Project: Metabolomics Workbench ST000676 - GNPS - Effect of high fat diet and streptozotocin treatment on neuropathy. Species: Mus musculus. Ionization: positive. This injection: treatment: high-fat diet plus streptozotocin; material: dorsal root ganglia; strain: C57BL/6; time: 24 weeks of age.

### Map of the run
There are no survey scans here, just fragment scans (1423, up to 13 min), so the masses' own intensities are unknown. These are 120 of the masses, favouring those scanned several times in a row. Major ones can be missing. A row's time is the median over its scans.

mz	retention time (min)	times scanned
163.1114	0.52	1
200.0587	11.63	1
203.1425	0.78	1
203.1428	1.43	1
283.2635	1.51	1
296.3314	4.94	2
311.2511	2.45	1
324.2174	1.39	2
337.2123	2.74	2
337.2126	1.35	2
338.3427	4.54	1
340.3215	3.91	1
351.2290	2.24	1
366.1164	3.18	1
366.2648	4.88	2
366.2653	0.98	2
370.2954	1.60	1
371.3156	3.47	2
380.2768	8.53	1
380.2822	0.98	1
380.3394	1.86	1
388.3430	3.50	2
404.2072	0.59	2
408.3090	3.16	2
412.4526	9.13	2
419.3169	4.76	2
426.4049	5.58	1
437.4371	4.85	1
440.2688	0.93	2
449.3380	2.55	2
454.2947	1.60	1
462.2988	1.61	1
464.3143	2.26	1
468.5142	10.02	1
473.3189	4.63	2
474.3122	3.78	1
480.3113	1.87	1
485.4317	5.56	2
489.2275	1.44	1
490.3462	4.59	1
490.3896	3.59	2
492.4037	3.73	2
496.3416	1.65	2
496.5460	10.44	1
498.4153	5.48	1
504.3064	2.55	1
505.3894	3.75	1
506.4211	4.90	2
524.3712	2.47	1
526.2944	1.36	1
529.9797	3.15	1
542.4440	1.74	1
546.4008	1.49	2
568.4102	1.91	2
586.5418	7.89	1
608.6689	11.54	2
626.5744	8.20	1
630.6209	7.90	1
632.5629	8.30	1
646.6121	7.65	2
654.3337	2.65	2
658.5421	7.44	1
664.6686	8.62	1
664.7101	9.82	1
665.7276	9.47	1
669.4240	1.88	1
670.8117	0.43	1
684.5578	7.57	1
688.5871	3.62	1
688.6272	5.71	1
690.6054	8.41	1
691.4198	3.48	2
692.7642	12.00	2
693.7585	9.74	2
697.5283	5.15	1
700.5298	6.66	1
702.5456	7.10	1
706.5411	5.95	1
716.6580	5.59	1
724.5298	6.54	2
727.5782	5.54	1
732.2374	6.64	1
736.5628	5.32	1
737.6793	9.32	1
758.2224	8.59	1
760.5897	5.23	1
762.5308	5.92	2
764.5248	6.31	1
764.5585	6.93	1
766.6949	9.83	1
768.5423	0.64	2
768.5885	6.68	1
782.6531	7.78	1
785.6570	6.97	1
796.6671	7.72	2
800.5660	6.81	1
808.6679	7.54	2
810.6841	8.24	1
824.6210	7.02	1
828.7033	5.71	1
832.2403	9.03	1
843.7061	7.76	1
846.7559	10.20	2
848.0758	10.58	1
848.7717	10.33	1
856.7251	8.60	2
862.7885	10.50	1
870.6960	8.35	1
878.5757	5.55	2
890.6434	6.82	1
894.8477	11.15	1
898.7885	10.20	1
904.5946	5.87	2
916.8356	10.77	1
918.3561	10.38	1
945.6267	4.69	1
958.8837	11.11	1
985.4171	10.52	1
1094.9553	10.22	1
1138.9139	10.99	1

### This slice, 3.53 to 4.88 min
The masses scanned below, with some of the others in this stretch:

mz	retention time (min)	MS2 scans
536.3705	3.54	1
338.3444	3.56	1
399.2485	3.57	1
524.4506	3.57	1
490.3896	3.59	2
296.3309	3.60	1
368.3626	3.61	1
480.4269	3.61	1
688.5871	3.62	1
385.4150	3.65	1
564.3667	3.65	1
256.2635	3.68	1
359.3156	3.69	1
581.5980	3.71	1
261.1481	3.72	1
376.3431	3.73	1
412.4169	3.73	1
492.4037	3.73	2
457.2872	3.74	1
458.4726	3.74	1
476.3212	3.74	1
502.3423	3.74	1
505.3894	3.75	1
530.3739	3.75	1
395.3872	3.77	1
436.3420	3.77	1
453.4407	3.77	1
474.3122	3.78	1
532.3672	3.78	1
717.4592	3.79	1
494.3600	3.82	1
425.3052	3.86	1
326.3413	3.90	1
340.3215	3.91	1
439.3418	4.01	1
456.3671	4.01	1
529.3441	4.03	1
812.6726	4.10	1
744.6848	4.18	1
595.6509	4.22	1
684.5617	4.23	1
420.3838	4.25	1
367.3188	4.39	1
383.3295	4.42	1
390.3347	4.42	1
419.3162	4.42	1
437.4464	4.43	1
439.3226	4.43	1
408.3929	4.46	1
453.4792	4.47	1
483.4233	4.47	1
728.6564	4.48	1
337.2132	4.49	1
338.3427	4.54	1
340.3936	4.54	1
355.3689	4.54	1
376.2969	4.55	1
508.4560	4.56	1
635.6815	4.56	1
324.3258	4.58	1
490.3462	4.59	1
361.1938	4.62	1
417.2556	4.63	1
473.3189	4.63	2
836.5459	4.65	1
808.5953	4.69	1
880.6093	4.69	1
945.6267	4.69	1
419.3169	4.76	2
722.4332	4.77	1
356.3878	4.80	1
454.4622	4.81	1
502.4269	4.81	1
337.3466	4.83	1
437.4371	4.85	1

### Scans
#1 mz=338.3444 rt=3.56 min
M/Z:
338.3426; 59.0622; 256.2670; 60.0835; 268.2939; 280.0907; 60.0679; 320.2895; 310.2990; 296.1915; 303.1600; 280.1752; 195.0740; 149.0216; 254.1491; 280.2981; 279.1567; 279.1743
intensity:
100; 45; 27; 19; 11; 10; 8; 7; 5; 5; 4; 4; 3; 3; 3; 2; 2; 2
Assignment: Tentative composition C22H44NO+. A better scan would help confirm this.

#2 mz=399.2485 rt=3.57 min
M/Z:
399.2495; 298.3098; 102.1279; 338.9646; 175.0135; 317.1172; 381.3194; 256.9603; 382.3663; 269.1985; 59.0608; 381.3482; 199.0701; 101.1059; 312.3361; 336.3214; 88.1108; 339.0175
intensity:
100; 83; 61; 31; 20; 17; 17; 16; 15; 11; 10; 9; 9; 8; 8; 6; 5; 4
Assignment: By mass alone: 102.1279 C6H16N+, 88.1108 C5H14N+, 59.0608 C2H7N2+.

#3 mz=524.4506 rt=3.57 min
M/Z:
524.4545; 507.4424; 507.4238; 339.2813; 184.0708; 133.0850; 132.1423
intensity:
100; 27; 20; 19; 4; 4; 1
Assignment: Tentative composition C28H62NO7+. A better scan would help confirm this.

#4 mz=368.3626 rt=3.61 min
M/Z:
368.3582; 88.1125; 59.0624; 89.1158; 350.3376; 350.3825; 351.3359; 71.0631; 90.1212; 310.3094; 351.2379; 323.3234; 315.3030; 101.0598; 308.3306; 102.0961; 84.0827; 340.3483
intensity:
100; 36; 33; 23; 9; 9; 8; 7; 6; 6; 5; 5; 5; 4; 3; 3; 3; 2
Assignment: Losses from the precursor: NH3 to 351.3359. By mass alone: 88.1125 C5H14N+.

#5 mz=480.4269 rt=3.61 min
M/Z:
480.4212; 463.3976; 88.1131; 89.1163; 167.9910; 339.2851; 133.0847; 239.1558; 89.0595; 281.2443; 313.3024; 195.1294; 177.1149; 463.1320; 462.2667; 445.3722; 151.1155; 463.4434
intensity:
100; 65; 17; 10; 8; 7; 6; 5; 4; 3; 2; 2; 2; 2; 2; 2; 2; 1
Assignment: Tentative composition C26H58NO6+. (p = 0.89).
Fragment ions:
  463.3976 C26H55O6+ (loss of NH3)
  480.4212 precursor

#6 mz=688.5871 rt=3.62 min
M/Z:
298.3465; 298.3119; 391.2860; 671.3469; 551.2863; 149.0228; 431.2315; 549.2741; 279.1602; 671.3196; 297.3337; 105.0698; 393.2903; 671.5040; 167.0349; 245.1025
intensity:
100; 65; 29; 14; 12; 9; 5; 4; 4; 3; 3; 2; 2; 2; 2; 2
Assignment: Candidate ion formulas, none certain: C43H78NO5+ 0.56. Top candidate: [M+NH4]+ of C43H74O5. Under C43H78NO5+: assigned ions: 391.2860 C24H39O4+, 298.3465 C20H44N+, 298.3119 C19H40NO+, 149.0228 C8H5O3+.

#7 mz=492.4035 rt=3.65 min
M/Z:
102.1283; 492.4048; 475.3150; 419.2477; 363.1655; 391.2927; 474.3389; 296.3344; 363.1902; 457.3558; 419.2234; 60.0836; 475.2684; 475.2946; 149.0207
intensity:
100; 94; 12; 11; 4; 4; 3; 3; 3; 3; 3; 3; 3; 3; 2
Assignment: Tentative composition C30H54NO4+. A better scan would help confirm this. (p = 0.79)

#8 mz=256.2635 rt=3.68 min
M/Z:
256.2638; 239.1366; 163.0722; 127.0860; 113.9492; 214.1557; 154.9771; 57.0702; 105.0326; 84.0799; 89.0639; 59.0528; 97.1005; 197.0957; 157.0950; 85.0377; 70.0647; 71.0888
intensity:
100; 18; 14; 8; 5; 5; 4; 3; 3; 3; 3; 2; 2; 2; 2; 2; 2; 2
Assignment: Tentative composition C16H34NO+. May be an in-source fragment.

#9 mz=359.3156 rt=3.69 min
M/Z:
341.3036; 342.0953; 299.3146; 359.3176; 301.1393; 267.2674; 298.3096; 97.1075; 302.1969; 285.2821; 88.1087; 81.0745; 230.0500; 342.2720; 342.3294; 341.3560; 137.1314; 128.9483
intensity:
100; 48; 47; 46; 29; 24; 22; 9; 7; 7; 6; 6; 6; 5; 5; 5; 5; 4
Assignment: Ion C21H43O4+, likely [M+H]+ of C21H42O4; structure open.

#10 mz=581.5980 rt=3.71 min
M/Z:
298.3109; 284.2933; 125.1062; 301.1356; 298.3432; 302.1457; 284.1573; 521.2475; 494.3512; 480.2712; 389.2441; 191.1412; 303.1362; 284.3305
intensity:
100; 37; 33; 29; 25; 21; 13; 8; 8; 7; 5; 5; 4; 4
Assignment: Candidate ion formulas, none certain: C37H77N2O2+ 0.31.

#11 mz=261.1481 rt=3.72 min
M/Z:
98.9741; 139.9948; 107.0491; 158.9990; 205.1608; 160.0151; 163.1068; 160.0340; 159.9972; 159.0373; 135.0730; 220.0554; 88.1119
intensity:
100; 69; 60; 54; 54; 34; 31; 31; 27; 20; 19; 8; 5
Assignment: By mass alone: 88.1119 C5H14N+.

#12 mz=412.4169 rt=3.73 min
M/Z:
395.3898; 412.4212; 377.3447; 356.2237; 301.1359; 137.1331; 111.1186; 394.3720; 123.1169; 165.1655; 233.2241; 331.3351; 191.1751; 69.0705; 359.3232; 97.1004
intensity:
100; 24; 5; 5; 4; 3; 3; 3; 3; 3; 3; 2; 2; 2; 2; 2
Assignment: Ion C26H54NO2+, likely [M+NH4]+ of C26H50O2; structure open. (p = 0.80). Class: Fatty Acyls.
Fragment ions:
  395.3898 C26H51O2+ (loss of NH3)

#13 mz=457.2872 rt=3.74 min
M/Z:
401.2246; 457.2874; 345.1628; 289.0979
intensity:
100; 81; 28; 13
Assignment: Ion C28H42O3P+, likely [M+H]+ of C28H41O3P; structure open. (p = 0.71).
Fragment ions:
  289.0979 C16H18O3P+
  345.1628 C20H26O3P+
  401.2246 C24H34O3P+ (loss of C4H8)
  457.2874 precursor
Possible structures for C28H41O3P [M+H]+ (probability):
  CC(C)(C)c1cc(C(C)(C)C)c2op(O)oc3c(C(C)(C)C)cc(C(C)(C)C)cc3c2c1 27%
  other 73%

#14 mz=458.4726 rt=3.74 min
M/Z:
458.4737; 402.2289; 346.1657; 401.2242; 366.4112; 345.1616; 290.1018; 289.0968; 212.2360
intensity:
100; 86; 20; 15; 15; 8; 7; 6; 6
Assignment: Ion C32H60N+, likely [M]+ of C32H60N; structure open.

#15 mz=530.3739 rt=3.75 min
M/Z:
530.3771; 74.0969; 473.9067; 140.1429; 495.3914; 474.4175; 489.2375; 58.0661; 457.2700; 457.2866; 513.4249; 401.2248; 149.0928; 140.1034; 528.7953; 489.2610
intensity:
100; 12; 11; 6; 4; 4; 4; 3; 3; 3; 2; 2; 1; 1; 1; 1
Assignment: By mass alone: 140.1429 C9H18N+, 74.0969 C4H12N+, 58.0661 C3H8N+.

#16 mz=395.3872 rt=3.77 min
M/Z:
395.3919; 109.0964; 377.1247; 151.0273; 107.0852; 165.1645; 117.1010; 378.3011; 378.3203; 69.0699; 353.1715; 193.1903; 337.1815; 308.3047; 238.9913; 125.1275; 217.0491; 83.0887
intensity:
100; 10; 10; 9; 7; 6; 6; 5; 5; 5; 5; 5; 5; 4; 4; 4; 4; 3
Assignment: Appears at about the same time as scan 12, and the two masses fit one molecule, C26H50O2, as [M+NH4]+ there and [M+H]+ here. Without that clue: By mass alone: 165.1645 C12H21+, 117.1010 C5H13N2O+, 107.0852 C8H11+, 69.0699 C5H9+.

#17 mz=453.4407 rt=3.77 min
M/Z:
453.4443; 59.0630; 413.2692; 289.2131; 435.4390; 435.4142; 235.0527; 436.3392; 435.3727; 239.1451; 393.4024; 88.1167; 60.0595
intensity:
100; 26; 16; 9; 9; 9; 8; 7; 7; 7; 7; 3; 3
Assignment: Tentative composition C28H57N2O2+. Another ion of the same compound would help confirm this.

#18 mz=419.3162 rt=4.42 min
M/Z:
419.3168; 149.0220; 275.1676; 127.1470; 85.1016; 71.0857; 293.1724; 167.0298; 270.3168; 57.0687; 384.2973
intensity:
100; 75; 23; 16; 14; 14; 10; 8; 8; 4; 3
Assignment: [M+H]+ of C26H42O4; probably Diisononyl phthalate, CC(C)CCCCCCOC(=O)c1ccccc1C(=O)OCCCCCCC(C)C or a near isomer. (p = 0.76). Class: Benzene and substituted derivatives.
Fragment ions:
  57.0687 C4H9+
  71.0857 C5H11+
  85.1016 C6H13+
  127.1470 C9H19+
  149.0220 C8H5O3+
  293.1724 C17H25O4+
  419.3168 precursor

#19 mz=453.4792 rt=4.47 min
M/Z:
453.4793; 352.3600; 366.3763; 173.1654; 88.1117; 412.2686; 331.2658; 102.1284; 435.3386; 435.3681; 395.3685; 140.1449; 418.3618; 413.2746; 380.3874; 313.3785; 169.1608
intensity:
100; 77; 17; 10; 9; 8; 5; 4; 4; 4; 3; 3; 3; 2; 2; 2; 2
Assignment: By mass alone: 173.1654 C9H21N2O+, 102.1284 C6H16N+, 88.1117 C5H14N+.

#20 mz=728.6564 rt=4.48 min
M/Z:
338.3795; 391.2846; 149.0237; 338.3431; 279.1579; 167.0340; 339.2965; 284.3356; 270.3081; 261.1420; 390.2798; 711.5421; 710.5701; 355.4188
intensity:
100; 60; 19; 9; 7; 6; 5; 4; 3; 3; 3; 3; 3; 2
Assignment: Candidate ion formulas, none certain: C47H86NO4+ 0.74. Top candidate: [M+NH4]+ of C47H82O4. Under C47H86NO4+: assigned ions: 391.2846 C24H39O4+, 338.3795 C23H48N+, 338.3431 C22H44NO+, 279.1579 C16H23O4+, 167.0340 C8H7O4+, 149.0237 C8H5O3+.

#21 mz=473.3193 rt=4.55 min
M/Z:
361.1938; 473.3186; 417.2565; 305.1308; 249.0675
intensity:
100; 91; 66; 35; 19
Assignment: Tentative composition C29H46O3P+. (p = 0.72). Class: Benzene and substituted derivatives.
Fragment ions:
  249.0675 C13H14O3P+
  305.1308 C17H22O3P+
  361.1938 C21H30O3P+
  417.2565 C25H38O3P+ (loss of C4H8)
  473.3186 precursor

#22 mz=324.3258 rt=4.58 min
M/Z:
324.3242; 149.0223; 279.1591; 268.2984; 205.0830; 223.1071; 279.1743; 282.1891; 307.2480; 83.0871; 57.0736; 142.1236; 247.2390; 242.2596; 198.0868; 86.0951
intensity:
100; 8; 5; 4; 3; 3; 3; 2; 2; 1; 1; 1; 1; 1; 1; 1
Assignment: By mass alone: 142.1236 C8H16NO+, 86.0951 C5H12N+.

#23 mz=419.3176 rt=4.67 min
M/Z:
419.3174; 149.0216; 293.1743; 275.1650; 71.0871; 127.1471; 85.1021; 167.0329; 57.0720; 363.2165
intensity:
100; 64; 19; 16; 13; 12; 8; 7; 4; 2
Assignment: [M+H]+ of C26H42O4; probably Diisononyl phthalate, CC(C)CCCCCCOC(=O)c1ccccc1C(=O)OCCCCCCC(C)C or a near isomer.

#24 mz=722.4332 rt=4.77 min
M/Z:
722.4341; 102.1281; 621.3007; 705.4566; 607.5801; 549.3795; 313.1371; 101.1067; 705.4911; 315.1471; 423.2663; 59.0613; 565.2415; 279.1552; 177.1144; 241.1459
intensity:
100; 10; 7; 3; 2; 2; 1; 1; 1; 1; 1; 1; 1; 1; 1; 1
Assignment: By mass alone: 102.1281 C6H16N+, 101.1067 C5H13N2+, 59.0613 C2H7N2+.

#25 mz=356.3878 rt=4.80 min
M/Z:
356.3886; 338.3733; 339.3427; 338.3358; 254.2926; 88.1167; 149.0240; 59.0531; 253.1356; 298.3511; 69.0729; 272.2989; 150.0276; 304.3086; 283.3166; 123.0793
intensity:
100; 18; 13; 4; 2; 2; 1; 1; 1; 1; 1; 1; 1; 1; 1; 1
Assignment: Tentative composition C23H50NO+. A better scan would help confirm this.

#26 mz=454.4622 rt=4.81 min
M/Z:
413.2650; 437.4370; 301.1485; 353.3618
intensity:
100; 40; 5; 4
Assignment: Tentative composition C29H60NO2+. Much of the strong signal is not assigned to this ion.

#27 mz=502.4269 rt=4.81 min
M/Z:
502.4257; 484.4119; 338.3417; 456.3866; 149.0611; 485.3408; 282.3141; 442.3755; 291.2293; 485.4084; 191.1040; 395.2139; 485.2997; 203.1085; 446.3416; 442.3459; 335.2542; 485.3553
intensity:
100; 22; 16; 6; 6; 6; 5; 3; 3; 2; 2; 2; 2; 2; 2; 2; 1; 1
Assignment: Tentative composition C32H56NO3+. (p = 0.53).
Fragment ions:
  282.3141 C19H40N+
  291.2293 C19H31O2+
  338.3417 C22H44NO+
  484.4119 C32H54NO2+ (loss of H2O)
  502.4257 precursor
Possible structures for C32H55NO3 [M+H]+ (probability):
  CCCCN(C)C(=O)CCCCCCCC1CC2CC(=O)CCC2(C)C2CCC3(C)C(O)CCC3C12 7%
  3-phenyl-2-(tricosanoylamino)propanoic acid, CCCCCCCCCCCCCCCCCCCCCCC(=O)NC(Cc1ccccc1)C(=O)O (in silico) 7%
  CC(C)CCNC(=O)CCCCCCCC1CC2CC(=O)CCC2(C)C2CCC3(C)C(O)CCC3C12 4%
  other 82%

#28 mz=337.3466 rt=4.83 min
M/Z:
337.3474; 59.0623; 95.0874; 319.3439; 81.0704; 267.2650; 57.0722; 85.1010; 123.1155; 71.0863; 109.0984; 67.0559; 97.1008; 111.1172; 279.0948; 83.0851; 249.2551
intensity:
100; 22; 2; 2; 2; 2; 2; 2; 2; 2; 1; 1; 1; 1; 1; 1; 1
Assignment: Tentative composition C23H45O+. Another ion of the same compound would help confirm this.

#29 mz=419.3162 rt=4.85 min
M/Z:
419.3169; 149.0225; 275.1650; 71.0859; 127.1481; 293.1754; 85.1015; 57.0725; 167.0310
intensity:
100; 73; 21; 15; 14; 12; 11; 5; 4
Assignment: [M+H]+ of C26H42O4; probably Diisononyl phthalate, CC(C)CCCCCCOC(=O)c1ccccc1C(=O)OCCCCCCC(C)C or a near isomer. (p = 0.76).
Fragment ions:
  71.0859 C5H11+
  85.1015 C6H13+
  127.1481 C9H19+
  149.0225 C8H5O3+
  275.1650 C17H23O3+
  293.1754 C17H25O4+
  419.3169 precursor

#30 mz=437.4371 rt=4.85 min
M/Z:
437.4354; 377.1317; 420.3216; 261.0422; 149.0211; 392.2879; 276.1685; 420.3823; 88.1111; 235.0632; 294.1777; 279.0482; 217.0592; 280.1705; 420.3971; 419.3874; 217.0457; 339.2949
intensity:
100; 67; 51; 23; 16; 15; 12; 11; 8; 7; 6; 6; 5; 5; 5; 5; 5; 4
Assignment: Tentative composition C29H57O2+. Another ion of the same compound would help confirm this.

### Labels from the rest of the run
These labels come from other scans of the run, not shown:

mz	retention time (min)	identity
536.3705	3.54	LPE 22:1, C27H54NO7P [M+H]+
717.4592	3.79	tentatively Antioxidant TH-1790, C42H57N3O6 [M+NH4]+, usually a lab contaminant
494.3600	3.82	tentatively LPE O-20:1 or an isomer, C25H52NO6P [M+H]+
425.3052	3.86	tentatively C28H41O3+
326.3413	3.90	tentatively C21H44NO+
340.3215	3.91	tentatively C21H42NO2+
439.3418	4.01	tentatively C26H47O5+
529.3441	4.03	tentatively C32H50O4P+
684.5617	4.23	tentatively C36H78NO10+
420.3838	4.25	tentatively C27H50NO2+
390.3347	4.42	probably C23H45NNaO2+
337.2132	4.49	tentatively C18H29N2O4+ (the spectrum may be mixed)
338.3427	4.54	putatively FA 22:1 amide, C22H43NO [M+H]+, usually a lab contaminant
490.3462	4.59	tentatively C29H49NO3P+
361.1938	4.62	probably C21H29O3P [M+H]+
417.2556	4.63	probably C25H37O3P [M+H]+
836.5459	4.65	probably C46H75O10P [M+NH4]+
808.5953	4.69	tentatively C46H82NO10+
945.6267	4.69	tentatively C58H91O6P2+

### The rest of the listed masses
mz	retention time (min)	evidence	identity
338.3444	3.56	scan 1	tentatively C22H44NO+
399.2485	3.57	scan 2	unknown
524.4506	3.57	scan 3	tentatively C28H62NO7+
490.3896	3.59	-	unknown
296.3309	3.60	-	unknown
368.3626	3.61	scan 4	unknown
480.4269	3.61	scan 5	tentatively C26H58NO6+
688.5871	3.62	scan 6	unknown
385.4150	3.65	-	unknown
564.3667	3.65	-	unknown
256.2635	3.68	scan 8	tentatively C16H34NO+
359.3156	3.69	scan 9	probably C21H42O4 [M+H]+
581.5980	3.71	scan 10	unknown
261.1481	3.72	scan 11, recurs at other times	unknown (perhaps background, or a peak's tail)
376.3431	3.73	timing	probably [M+NH4]+ of the molecule that gives 359.3156 (C21H42O4)
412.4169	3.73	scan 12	probably C26H50O2 [M+NH4]+
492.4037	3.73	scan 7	tentatively C30H54NO4+
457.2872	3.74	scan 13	probably C28H41O3P [M+H]+
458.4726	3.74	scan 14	probably C32H60N [M]+
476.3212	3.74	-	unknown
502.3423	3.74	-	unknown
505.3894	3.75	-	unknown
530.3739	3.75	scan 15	unknown
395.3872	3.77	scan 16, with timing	probably [M+H]+ of the molecule that gives 412.4169 (C26H50O2)
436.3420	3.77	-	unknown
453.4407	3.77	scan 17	tentatively C28H57N2O2+
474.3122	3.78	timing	probably [M+NH4]+ of the molecule that gives 457.2872 (C28H41O3P)
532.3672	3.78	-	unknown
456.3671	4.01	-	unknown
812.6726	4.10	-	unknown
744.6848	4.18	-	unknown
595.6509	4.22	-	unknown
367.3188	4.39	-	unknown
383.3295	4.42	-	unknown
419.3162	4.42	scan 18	likely Diisononyl phthalate or an isomer, C26H42O4 [M+H]+, usually a lab contaminant
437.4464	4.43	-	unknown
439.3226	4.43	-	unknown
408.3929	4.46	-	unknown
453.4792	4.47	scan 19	unknown
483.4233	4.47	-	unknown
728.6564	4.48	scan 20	unknown
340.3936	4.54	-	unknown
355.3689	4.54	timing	probably [M+NH4]+ of the molecule that gives 338.3427 (putatively FA 22:1 amide), usually a lab contaminant
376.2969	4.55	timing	probably [M+K]+ of the molecule that gives 338.3427 (putatively FA 22:1 amide), usually a lab contaminant
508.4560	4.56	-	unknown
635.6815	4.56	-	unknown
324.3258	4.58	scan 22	unknown
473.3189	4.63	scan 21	tentatively C29H46O3P+
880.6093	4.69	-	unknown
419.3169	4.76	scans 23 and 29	likely Diisononyl phthalate or an isomer, C26H42O4 [M+H]+, usually a lab contaminant
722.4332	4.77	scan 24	unknown
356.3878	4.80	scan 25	tentatively C23H50NO+
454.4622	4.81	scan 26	tentatively C29H60NO2+ (the spectrum may be mixed)
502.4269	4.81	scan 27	tentatively C32H56NO3+
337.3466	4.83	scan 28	tentatively C23H45O+
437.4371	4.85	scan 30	tentatively C29H57O2+

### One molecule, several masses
- At 3.69 min, 2 masses probably come from one molecule, C21H42O4: 359.3156 [M+H]+ and 376.3431 [M+NH4]+.
- At 3.73 min, 2 masses probably come from one molecule, C26H50O2: 412.4169 [M+NH4]+ and 395.3872 [M+H]+.
- At 3.74 min, 2 masses probably come from one molecule, C28H41O3P: 457.2872 [M+H]+ and 474.3122 [M+NH4]+.
- At 4.54 min, 3 masses probably come from one molecule, putatively FA 22:1 amide (C22H43NO), usually a lab contaminant: 338.3427 [M+H]+, 355.3689 [M+NH4]+ and 376.2969 [M+K]+.